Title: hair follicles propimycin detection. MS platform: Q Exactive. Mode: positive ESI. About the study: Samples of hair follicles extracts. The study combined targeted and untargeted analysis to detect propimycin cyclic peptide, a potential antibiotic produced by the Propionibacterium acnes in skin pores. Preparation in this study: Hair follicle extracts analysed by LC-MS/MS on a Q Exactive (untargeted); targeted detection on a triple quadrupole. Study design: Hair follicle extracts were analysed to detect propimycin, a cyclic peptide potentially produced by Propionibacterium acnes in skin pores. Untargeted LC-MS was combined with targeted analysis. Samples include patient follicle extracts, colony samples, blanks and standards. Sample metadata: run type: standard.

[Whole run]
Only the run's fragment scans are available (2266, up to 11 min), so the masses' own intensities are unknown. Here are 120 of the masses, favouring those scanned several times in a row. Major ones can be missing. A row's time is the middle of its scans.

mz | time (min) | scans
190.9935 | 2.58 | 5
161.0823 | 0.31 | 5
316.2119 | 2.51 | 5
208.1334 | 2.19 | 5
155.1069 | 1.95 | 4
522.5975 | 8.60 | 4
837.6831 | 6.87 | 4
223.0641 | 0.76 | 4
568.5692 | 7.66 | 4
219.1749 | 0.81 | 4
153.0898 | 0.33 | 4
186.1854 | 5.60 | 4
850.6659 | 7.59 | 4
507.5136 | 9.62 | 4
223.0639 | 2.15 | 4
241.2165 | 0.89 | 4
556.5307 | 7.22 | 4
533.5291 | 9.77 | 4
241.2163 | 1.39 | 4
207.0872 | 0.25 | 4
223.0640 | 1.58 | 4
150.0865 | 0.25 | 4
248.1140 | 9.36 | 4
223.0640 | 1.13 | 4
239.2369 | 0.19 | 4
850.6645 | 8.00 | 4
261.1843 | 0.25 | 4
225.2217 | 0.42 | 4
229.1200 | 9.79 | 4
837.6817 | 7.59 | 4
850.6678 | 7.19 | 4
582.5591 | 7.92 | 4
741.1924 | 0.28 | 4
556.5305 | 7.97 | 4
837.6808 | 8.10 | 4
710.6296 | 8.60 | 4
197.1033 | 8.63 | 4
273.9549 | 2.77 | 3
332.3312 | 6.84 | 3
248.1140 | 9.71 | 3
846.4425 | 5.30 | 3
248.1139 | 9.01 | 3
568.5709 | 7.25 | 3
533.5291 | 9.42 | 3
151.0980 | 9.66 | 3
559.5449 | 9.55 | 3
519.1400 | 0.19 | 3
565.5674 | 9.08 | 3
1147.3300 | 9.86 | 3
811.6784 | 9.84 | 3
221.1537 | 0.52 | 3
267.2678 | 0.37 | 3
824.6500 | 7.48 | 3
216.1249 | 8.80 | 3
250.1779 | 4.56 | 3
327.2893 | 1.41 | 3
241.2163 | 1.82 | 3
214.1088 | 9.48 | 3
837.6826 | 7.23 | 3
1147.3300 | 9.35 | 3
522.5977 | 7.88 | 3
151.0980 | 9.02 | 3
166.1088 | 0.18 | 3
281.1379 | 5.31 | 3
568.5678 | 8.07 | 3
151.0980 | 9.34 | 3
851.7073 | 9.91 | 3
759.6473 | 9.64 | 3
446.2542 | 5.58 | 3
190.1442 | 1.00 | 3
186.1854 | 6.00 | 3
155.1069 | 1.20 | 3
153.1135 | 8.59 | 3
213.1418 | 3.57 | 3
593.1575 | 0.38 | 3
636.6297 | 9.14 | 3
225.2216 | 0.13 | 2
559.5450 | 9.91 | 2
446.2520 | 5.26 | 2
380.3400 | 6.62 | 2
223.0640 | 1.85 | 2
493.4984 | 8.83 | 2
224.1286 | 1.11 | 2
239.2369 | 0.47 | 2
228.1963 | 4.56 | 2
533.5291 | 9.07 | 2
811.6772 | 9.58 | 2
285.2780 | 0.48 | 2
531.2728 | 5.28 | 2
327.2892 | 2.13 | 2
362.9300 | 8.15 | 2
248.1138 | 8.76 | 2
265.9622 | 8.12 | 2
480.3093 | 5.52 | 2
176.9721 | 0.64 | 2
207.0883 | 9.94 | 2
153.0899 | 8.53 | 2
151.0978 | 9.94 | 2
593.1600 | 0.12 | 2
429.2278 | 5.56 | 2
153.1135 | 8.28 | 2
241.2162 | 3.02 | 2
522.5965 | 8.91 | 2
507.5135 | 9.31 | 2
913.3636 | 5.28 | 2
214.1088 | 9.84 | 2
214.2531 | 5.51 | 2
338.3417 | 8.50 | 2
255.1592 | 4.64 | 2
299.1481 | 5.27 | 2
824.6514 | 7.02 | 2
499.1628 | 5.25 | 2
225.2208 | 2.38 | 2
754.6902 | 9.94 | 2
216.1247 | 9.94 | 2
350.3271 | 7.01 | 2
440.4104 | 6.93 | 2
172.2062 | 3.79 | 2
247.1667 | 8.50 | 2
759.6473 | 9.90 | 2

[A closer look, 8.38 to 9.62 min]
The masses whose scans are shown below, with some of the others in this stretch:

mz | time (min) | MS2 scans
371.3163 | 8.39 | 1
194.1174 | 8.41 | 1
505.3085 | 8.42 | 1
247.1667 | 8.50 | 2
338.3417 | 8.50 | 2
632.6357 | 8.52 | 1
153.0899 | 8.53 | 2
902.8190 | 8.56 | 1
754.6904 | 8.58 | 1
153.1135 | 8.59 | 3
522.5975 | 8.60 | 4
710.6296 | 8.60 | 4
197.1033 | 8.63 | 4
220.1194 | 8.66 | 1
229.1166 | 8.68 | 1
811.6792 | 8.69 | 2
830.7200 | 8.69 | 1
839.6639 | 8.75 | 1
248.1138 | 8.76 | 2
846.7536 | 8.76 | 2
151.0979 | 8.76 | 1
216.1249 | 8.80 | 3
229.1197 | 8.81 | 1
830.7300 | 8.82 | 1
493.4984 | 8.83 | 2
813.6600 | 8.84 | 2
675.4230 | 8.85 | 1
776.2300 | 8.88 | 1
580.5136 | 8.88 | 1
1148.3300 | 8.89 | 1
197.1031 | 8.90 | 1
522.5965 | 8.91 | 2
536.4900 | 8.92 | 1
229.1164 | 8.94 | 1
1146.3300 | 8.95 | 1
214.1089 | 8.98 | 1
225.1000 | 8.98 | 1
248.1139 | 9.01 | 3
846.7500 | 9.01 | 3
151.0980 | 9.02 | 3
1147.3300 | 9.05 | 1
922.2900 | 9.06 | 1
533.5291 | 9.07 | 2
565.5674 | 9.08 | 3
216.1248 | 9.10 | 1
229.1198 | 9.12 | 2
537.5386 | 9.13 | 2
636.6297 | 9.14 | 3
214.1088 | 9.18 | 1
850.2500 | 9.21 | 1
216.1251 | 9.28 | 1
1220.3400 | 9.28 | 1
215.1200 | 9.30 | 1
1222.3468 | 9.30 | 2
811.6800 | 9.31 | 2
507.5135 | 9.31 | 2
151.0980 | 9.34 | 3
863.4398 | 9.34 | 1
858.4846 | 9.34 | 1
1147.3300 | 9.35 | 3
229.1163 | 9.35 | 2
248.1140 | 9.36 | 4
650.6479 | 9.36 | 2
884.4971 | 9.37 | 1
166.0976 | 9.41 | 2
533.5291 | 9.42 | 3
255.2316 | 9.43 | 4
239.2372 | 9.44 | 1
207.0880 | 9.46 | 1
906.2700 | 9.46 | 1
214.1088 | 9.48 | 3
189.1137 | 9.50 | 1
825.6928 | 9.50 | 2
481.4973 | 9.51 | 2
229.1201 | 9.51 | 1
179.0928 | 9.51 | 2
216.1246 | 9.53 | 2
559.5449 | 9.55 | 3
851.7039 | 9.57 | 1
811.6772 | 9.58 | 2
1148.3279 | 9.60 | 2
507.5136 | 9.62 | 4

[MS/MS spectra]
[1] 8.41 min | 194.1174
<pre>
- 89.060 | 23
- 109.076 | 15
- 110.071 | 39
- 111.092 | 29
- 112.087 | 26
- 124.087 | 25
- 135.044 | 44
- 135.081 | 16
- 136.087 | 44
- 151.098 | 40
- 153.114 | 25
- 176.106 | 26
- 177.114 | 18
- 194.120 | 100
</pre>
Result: Losses from the precursor: H2O to 176.106, C3H9N to 135.044. Small ions: 89.060 C4H9O2+. Commonly read as 89.060 (polyethylene glycol unit), though other structures fit. No formula scored well. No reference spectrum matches.

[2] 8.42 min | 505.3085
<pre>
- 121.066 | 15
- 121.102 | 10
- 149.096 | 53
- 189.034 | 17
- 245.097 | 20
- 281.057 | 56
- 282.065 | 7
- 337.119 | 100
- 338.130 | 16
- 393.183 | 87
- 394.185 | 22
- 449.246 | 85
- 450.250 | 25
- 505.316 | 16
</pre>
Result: Losses from the precursor: C4H8 to 449.246. Small ions: 121.102 C9H13+, 121.066 C8H9O+. No formula scored well. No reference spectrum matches.

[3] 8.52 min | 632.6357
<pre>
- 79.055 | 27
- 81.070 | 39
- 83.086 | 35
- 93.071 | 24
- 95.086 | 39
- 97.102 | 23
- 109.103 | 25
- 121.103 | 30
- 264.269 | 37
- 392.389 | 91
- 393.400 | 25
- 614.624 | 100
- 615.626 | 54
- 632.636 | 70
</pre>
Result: The fragments point to ceramide: Cer 18:1;O2/24:0, C42H83NO3, [M+H-H2O]+.
Fragment ions: 79.055: C6H7+; 81.070: C6H9+; 83.086: C6H11+; 93.071: C7H9+; 95.086: C7H11+; 97.102: C7H13+; 109.103: C8H13+; 121.103: C9H13+; 264.269: C18H34N+; 392.389: C26H50NO+; 614.624: C42H80NO+; 632.636: C42H82NO2+ precursor

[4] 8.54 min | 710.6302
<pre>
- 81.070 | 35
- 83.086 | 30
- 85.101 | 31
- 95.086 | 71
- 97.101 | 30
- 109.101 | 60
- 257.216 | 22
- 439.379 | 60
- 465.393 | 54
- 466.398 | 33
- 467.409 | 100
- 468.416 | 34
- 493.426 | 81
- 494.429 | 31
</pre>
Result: The ion is C43H84NO6+.
Fragment ions: 81.070: C6H9+; 83.086: C6H11+; 85.101: C6H13+; 95.086: C7H11+; 97.101: C7H13+; 109.101: C8H13+; 439.379: C27H51O4+; 465.393: C29H53O4+; 467.409: C29H55O4+; 493.426: C31H57O4+

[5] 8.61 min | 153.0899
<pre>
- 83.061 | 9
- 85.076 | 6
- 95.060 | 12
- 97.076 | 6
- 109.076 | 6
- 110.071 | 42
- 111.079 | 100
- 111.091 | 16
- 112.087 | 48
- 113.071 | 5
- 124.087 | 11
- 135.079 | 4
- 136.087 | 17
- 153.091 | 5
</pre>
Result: Losses from the precursor: C2H2O to 111.079. Formula candidates: C9H13O2+ 0.71. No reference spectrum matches.

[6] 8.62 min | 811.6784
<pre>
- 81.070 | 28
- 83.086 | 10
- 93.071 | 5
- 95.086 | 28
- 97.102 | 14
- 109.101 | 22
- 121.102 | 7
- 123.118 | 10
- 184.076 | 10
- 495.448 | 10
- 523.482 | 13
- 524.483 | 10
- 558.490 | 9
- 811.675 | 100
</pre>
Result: Small ions: 123.118 C9H15+, 121.102 C9H13+, 109.101 C8H13+, 97.102 C7H13+, 95.086 C7H11+, 93.071 C7H9+, 83.086 C6H11+, 81.070 C6H9+. No formula scored well. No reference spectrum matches.

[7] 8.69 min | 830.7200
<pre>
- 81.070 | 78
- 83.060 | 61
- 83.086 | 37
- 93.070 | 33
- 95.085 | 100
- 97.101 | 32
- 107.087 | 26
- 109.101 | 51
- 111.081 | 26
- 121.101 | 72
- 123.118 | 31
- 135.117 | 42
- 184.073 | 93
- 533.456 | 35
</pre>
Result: Small ions: 135.117 C10H15+, 123.118 C9H15+, 121.101 C9H13+, 111.081 C7H11O+, 109.101 C8H13+, 107.087 C8H11+, 97.101 C7H13+, 95.085 C7H11+, 93.070 C7H9+, 83.086 C6H11+, 83.060 C4H7N2+, 81.070 C6H9+. No formula scored well. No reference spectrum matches.

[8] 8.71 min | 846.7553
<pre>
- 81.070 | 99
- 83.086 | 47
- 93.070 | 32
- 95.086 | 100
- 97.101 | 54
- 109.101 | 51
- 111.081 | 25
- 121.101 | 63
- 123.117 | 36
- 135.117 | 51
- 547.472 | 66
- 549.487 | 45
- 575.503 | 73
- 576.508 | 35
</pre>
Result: The ion is C53H100NO6+.
Fragment ions: 81.070: C6H9+; 83.086: C6H11+; 93.070: C7H9+; 95.086: C7H11+; 97.101: C7H13+; 109.101: C8H13+; 111.081: C7H11O+; 121.101: C9H13+; 123.117: C9H15+; 135.117: C10H15+; 547.472: C35H63O4+; 549.487: C35H65O4+; 575.503: C37H67O4+

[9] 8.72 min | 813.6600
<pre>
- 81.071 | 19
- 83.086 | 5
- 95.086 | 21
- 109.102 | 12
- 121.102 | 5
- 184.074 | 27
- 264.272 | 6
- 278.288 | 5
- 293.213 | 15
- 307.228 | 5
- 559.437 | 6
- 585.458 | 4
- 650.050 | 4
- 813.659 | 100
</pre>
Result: Small ions: 121.102 C9H13+, 109.102 C8H13+, 95.086 C7H11+, 83.086 C6H11+, 81.071 C6H9+. No formula scored well. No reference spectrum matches.

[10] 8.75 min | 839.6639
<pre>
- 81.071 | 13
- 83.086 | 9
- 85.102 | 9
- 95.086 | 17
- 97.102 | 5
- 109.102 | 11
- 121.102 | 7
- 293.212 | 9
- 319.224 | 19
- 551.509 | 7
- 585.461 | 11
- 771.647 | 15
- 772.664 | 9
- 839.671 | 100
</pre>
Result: Small ions: 121.102 C9H13+, 109.102 C8H13+, 97.102 C7H13+, 95.086 C7H11+, 85.102 C6H13+, 83.086 C6H11+, 81.071 C6H9+. No formula scored well. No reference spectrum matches.

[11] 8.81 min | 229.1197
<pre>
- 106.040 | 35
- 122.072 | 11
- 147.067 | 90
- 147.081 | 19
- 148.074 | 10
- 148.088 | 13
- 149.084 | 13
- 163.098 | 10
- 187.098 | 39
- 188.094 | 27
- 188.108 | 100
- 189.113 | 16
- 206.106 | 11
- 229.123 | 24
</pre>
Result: Ion formula probably C11H13N6+.
Fragment ions: 106.040: C5H4N3+; 122.072: C6H8N3+; 147.067: C7H7N4+; 163.098: C8H11N4+; 187.098: C10H11N4+; 188.094: C9H10N5+

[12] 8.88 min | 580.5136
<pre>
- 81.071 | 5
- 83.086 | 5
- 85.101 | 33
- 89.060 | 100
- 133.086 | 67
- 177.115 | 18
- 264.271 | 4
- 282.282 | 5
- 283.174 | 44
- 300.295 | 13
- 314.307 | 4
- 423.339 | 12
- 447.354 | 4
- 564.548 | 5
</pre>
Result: Likely formula C32H66O7 ([M+NH4]+, ion C32H70NO7+). Likely class: Organooxygen compounds.
Structure candidates for C32H66O7 [M+NH4]+, most likely first: CCCCCCCCCCOCCOCCOCCOCCOCCOCCOCCCCCCCCCC 10%; CCCCCCCCCCCCCCCCCCCCOCCOCCOCCOCCOCCOCCO (in silico) 10%; other 80%
Fragment ions: 81.071: C6H9+; 83.086: C6H11+; 85.101: C6H13+; 264.271: C18H34N+; 283.174: C12H27O7+; 314.307: C19H40NO2+

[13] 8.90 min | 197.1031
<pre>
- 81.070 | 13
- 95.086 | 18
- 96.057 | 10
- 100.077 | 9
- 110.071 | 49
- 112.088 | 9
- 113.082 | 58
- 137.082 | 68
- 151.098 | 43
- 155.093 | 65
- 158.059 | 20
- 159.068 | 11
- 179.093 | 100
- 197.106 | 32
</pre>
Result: Likely formula C8H12N4O2 ([M+H]+, ion C8H13N4O2+).
Fragment ions: 81.070: C6H9+; 96.057: C4H6N3+; 100.077: C5H10NO+; 110.071: C5H8N3+; 112.088: C5H10N3+; 113.082: C4H9N4+; 137.082: C6H9N4+; 151.098: C7H11N4+; 155.093: C6H11N4O+; 179.093: C8H11N4O+

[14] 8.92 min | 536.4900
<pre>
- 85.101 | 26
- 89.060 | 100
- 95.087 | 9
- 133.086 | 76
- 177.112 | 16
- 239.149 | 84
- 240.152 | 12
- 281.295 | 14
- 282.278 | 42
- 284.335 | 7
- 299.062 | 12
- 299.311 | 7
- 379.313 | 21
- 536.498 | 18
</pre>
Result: Ion formula probably C30H66NO6+.
Fragment ions: 85.101: C6H13+; 95.087: C7H11+; 239.149: C10H23O6+; 282.278: C18H36NO+

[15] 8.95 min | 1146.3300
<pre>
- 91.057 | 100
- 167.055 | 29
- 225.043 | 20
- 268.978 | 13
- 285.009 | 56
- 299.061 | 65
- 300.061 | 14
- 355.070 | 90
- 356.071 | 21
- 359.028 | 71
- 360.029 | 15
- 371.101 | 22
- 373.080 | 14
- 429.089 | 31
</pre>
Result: Likely siloxane background ion.

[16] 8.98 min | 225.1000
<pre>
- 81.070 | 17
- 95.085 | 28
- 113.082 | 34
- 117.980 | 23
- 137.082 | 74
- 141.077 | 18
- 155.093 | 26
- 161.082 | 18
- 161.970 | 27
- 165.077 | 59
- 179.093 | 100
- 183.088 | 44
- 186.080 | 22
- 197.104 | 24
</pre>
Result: Likely formula C9H12N4O3 ([M+H]+, ion C9H13N4O3+).
Fragment ions: 81.070: C6H9+; 95.085: C7H11+; 113.082: C4H9N4+; 137.082: C6H9N4+; 141.077: C5H9N4O+; 155.093: C6H11N4O+; 161.082: C8H9N4+; 165.077: C7H9N4O+; 179.093: C8H11N4O+; 183.088: C7H11N4O2+; 197.104: C8H13N4O2+

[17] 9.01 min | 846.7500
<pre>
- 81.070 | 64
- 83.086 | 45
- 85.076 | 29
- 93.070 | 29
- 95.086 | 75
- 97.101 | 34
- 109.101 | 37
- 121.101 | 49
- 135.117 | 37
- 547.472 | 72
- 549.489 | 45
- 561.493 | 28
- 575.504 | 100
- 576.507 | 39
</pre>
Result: Ion formula probably C53H100NO6+.
Fragment ions: 81.070: C6H9+; 83.086: C6H11+; 93.070: C7H9+; 95.086: C7H11+; 97.101: C7H13+; 109.101: C8H13+; 121.101: C9H13+; 135.117: C10H15+; 547.472: C35H63O4+; 549.489: C35H65O4+; 561.493: C36H65O4+; 575.504: C37H67O4+

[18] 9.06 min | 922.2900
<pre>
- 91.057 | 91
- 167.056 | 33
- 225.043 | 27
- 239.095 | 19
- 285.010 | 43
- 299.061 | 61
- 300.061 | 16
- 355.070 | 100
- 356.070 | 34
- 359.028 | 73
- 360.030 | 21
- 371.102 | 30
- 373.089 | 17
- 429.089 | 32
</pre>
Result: Likely siloxane background ion.

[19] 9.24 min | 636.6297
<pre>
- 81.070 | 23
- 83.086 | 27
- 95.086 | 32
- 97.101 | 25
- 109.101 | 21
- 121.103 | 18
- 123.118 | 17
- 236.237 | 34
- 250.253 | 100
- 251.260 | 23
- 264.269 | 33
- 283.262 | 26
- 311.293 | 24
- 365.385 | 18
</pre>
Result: Ion formula probably C41H82NO3+.
Fragment ions: 81.070: C6H9+; 83.086: C6H11+; 95.086: C7H11+; 97.101: C7H13+; 109.101: C8H13+; 121.103: C9H13+; 123.118: C9H15+; 236.237: C16H30N+; 250.253: C17H32N+; 264.269: C18H34N+; 283.262: C18H35O2+; 311.293: C20H39O2+

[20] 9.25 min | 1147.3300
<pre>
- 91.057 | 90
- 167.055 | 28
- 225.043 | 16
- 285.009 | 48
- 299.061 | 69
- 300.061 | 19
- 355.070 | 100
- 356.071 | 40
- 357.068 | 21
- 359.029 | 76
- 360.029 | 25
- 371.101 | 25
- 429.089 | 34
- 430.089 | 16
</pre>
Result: Likely siloxane background ion.

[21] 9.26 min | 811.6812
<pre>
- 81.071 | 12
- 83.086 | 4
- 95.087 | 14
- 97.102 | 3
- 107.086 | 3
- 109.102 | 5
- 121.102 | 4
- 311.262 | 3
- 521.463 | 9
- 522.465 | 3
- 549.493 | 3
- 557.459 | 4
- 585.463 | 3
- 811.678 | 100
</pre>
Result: Ion formula probably C50H92NaO6+.
Fragment ions: 81.071: C6H9+; 83.086: C6H11+; 95.087: C7H11+; 97.102: C7H13+; 107.086: C8H11+; 109.102: C8H13+; 121.102: C9H13+; 557.459: C36H61O4+; 811.678: C50H92NaO6+ precursor

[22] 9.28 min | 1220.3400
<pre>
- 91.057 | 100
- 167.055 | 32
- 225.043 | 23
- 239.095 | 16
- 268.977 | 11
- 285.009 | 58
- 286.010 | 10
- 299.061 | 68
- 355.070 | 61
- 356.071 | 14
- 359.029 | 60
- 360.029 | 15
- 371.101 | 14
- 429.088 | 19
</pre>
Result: Likely siloxane background ion.

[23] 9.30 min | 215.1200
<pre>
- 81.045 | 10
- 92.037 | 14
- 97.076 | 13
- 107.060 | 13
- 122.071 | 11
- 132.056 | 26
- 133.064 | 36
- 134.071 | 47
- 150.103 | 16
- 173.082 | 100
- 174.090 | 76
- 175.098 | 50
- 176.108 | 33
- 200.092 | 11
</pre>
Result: Small ions: 97.076 C5H9N2+, 81.045 C4H5N2+. No formula scored well. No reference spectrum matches.

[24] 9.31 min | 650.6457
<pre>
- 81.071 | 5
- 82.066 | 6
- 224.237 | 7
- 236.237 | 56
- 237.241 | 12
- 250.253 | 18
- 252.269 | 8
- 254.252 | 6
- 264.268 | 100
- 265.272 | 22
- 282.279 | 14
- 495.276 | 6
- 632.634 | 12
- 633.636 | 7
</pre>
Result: Lipid: Cer 42:1;O2 (C42H83NO3, [M+H]+).
Fragment ions: 81.071: C6H9+; 82.066: C5H8N+; 224.237: C15H30N+; 236.237: C16H30N+; 250.253: C17H32N+; 252.269: C17H34N+; 264.268: C18H34N+; 282.279: C18H36NO+; 632.634: C42H82NO2+

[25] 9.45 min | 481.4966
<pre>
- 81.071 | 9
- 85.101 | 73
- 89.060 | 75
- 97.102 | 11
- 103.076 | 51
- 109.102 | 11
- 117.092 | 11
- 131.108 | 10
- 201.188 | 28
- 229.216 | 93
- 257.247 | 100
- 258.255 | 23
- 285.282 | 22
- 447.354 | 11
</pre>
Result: Tentatively 1-O-hexadecyl hexadecanoate, CCCCCCCCCCCCCCCCOC(=O)CCCCCCCCCCCCCCC or a related isomer (C32H64O2, [M+H]+).
Structure candidates for C32H64O2 [M+H]+, most likely first: 1-O-hexadecyl hexadecanoate, CCCCCCCCCCCCCCCCOC(=O)CCCCCCCCCCCCCCC 17%; ethyl triacontanoate, CCCCCCCCCCCCCCCCCCCCCCCCCCCCCC(=O)OCC 7%; decyl docosanoate, CCCCCCCCCCCCCCCCCCCCCC(=O)OCCCCCCCCCC 3%; other 73%
Fragment ions: 81.071: C6H9+; 85.101: C6H13+; 97.102: C7H13+; 103.076: C5H11O2+; 109.102: C8H13+; 117.092: C6H13O2+; 229.216: C14H29O2+; 257.247: C16H33O2+

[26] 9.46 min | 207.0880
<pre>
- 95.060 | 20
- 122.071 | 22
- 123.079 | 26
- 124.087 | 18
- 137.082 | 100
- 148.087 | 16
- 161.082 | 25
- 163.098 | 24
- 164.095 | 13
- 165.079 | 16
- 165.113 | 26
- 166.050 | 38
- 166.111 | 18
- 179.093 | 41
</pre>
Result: Ion formula probably C9H11N4O2+.
Fragment ions: 95.060: C5H7N2+; 122.071: C6H8N3+; 124.087: C6H10N3+; 137.082: C6H9N4+; 148.087: C8H10N3+; 161.082: C8H9N4+; 163.098: C8H11N4+; 179.093: C8H11N4O+

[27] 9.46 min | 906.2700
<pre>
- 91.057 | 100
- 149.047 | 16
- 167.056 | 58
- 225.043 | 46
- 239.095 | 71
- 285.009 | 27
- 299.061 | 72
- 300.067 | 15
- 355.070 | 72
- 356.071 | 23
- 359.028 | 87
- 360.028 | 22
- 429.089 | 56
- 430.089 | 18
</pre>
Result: Likely siloxane background ion.

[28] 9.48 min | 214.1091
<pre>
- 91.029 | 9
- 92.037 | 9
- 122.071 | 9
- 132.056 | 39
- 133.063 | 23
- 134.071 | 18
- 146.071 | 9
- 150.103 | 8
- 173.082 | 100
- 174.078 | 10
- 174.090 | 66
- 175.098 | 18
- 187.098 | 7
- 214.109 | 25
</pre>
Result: The ion is C11H12N5+. A better scan would help confirm this.
Fragment ions: 91.029: C5H3N2+; 122.071: C6H8N3+; 132.056: C7H6N3+; 134.071: C7H8N3+; 146.071: C8H8N3+; 173.082: C9H9N4+; 174.078: C8H8N5+; 175.098: C9H11N4+; 187.098: C10H11N4+; 214.109: C11H12N5+ precursor

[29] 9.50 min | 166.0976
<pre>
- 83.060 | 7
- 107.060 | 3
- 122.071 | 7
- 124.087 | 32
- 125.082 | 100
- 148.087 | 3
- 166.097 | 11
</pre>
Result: Losses from the precursor: C2H2O to 124.087. Small ions: 83.060 C4H7N2+. No formula scored well. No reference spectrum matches.

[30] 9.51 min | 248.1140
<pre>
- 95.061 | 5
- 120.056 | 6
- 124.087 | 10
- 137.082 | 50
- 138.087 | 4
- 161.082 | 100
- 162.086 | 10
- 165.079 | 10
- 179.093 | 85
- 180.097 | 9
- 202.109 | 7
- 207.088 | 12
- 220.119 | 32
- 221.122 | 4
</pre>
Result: Ion formula probably C11H14N5O2+.
Fragment ions: 95.061: C5H7N2+; 120.056: C6H6N3+; 124.087: C6H10N3+; 137.082: C6H9N4+; 161.082: C8H9N4+; 179.093: C8H11N4O+; 202.109: C10H12N5+; 207.088: C9H11N4O2+; 220.119: C10H14N5O+

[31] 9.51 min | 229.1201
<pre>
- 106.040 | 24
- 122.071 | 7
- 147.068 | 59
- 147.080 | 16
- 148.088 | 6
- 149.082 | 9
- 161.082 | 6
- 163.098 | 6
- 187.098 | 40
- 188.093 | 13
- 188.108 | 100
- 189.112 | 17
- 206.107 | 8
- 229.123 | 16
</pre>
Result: Ion formula probably C11H13N6+. Some main peaks are unassigned, so the spectrum may be mixed.

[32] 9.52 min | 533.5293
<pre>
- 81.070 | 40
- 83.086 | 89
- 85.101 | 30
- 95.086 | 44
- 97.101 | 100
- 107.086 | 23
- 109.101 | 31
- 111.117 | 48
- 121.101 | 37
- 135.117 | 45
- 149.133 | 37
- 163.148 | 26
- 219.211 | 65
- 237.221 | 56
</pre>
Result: Likely formula C36H68O2 ([M+H]+, ion C36H69O2+).
Structure candidates for C36H68O2 [M+H]+, most likely first: [(Z)-icos-8-enyl] (Z)-hexadec-6-enoate, CCCCCCCCCC=CCCCCC(=O)OCCCCCCCC=CCCCCCCCCCCC 44%; other 56%
Fragment ions: 81.070: C6H9+; 83.086: C6H11+; 85.101: C6H13+; 95.086: C7H11+; 97.101: C7H13+; 107.086: C8H11+; 109.101: C8H13+; 111.117: C8H15+; 121.101: C9H13+; 135.117: C10H15+; 149.133: C11H17+; 163.148: C12H19+; 219.211: C16H27+; 237.221: C16H29O+

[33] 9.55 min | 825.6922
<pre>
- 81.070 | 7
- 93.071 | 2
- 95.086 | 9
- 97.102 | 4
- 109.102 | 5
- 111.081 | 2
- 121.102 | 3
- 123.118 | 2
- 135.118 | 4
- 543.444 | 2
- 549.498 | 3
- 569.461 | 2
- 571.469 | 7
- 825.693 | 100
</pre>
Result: Ion formula probably C51H94NaO6+.
Fragment ions: 81.070: C6H9+; 93.071: C7H9+; 95.086: C7H11+; 97.102: C7H13+; 109.102: C8H13+; 111.081: C7H11O+; 121.102: C9H13+; 123.118: C9H15+; 543.444: C35H59O4+; 549.498: C37H66NaO+; 825.693: C51H94NaO6+ precursor

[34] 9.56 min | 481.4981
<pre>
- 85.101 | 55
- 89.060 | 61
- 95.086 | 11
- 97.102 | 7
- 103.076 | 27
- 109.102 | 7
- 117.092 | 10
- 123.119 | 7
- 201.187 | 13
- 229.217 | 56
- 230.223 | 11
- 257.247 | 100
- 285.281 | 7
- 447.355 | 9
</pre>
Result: Tentatively 1-O-hexadecyl hexadecanoate, CCCCCCCCCCCCCCCCOC(=O)CCCCCCCCCCCCCCC or a related isomer (C32H64O2, [M+H]+).
Structure candidates for C32H64O2 [M+H]+, most likely first: 1-O-hexadecyl hexadecanoate, CCCCCCCCCCCCCCCCOC(=O)CCCCCCCCCCCCCCC 17%; ethyl triacontanoate, CCCCCCCCCCCCCCCCCCCCCCCCCCCCCC(=O)OCC 7%; decyl docosanoate, CCCCCCCCCCCCCCCCCCCCCC(=O)OCCCCCCCCCC 3%; other 73%
Fragment ions: 85.101: C6H13+; 95.086: C7H11+; 97.102: C7H13+; 103.076: C5H11O2+; 109.102: C8H13+; 117.092: C6H13O2+; 229.217: C14H29O2+; 257.247: C16H33O2+; 285.281: C18H37O2+

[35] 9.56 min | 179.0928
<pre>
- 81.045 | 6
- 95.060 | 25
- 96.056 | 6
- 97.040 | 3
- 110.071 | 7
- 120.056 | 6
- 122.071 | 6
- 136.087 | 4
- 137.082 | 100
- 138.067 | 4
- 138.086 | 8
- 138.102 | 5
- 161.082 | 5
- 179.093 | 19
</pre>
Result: Likely formula C8H10N4O ([M+H]+, ion C8H11N4O+).
Fragment ions: 81.045: C4H5N2+; 95.060: C5H7N2+; 96.056: C4H6N3+; 110.071: C5H8N3+; 120.056: C6H6N3+; 122.071: C6H8N3+; 136.087: C7H10N3+; 137.082: C6H9N4+; 161.082: C8H9N4+; 179.093: C8H11N4O+ precursor

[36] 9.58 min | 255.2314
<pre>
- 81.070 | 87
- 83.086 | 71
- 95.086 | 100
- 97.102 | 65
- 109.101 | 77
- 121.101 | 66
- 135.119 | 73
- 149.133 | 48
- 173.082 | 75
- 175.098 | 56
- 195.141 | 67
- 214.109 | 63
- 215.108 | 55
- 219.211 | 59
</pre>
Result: The ion is C16H31O2+.

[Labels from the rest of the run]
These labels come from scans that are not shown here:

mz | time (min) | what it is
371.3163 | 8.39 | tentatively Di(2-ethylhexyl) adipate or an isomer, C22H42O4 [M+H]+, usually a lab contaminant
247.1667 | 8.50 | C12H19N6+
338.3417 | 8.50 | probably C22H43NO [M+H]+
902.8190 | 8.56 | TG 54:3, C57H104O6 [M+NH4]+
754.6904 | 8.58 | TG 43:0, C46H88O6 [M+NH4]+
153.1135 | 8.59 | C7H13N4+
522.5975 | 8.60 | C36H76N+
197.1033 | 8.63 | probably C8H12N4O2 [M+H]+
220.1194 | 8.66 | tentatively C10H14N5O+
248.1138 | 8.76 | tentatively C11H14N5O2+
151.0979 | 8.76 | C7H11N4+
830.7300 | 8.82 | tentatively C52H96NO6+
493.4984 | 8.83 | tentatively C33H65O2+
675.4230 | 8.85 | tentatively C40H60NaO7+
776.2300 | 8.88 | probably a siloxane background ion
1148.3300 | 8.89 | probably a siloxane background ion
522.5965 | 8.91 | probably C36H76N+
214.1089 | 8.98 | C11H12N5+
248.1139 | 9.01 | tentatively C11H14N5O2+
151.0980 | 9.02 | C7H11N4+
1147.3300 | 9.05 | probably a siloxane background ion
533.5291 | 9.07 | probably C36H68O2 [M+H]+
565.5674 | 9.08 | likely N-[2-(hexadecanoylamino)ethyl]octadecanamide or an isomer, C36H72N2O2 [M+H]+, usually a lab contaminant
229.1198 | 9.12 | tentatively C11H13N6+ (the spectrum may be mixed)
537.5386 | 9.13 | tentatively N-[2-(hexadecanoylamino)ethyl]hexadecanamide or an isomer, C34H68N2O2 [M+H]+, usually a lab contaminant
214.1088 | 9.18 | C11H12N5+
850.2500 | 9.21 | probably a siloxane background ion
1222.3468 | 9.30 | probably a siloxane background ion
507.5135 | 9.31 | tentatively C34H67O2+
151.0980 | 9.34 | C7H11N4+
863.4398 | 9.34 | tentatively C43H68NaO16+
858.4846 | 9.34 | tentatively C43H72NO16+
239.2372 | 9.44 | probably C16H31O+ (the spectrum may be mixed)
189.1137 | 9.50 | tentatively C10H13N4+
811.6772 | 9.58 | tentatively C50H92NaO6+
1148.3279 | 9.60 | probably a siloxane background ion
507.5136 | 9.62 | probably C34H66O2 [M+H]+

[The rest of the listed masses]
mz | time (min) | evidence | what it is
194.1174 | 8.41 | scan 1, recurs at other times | not assigned (perhaps background, or a peak's tail)
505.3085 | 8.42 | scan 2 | not assigned
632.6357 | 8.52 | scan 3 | Cer 18:1;O2/24:0, C42H83NO3 [M+H-H2O]+
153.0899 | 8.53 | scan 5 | not assigned
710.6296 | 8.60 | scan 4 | C43H84NO6+
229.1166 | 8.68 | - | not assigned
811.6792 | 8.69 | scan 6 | not assigned
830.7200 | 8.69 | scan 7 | not assigned
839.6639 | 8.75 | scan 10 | not assigned
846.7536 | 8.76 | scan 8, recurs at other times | C53H100NO6+ (perhaps background, or a peak's tail)
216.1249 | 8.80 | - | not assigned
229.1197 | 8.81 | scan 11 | tentatively C11H13N6+
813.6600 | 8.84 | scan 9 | not assigned
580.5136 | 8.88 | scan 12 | probably C32H66O7 [M+NH4]+
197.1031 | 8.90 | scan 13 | probably C8H12N4O2 [M+H]+
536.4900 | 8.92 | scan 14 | tentatively C30H66NO6+
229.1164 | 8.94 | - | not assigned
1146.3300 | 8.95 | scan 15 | probably a siloxane background ion
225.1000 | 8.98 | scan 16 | probably C9H12N4O3 [M+H]+
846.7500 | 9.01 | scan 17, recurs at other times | tentatively C53H100NO6+ (perhaps background, or a peak's tail)
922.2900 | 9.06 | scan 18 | probably a siloxane background ion
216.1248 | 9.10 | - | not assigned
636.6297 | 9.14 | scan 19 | tentatively C41H82NO3+
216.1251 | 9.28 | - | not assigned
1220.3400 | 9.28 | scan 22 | probably a siloxane background ion
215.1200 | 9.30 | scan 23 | not assigned
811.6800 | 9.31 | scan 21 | tentatively C50H92NaO6+
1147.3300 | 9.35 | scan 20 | probably a siloxane background ion
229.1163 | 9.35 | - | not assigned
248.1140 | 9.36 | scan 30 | tentatively C11H14N5O2+
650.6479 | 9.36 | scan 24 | Cer 42:1;O2, C42H83NO3 [M+H]+
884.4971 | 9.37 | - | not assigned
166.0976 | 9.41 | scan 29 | not assigned
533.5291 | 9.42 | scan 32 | probably C36H68O2 [M+H]+
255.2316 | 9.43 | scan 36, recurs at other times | probably C16H31O2+ (perhaps background, or a peak's tail)
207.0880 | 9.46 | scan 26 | tentatively C9H11N4O2+
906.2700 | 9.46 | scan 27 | probably a siloxane background ion
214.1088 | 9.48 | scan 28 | probably C11H12N5+
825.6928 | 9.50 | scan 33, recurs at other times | tentatively C51H94NaO6+ (perhaps background, or a peak's tail)
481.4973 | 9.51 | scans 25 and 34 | tentatively 1-O-hexadecyl hexadecanoate or an isomer, C32H64O2 [M+H]+
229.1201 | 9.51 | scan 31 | tentatively C11H13N6+ (the spectrum may be mixed)
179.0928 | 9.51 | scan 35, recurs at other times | probably C8H10N4O [M+H]+ (perhaps background, or a peak's tail)
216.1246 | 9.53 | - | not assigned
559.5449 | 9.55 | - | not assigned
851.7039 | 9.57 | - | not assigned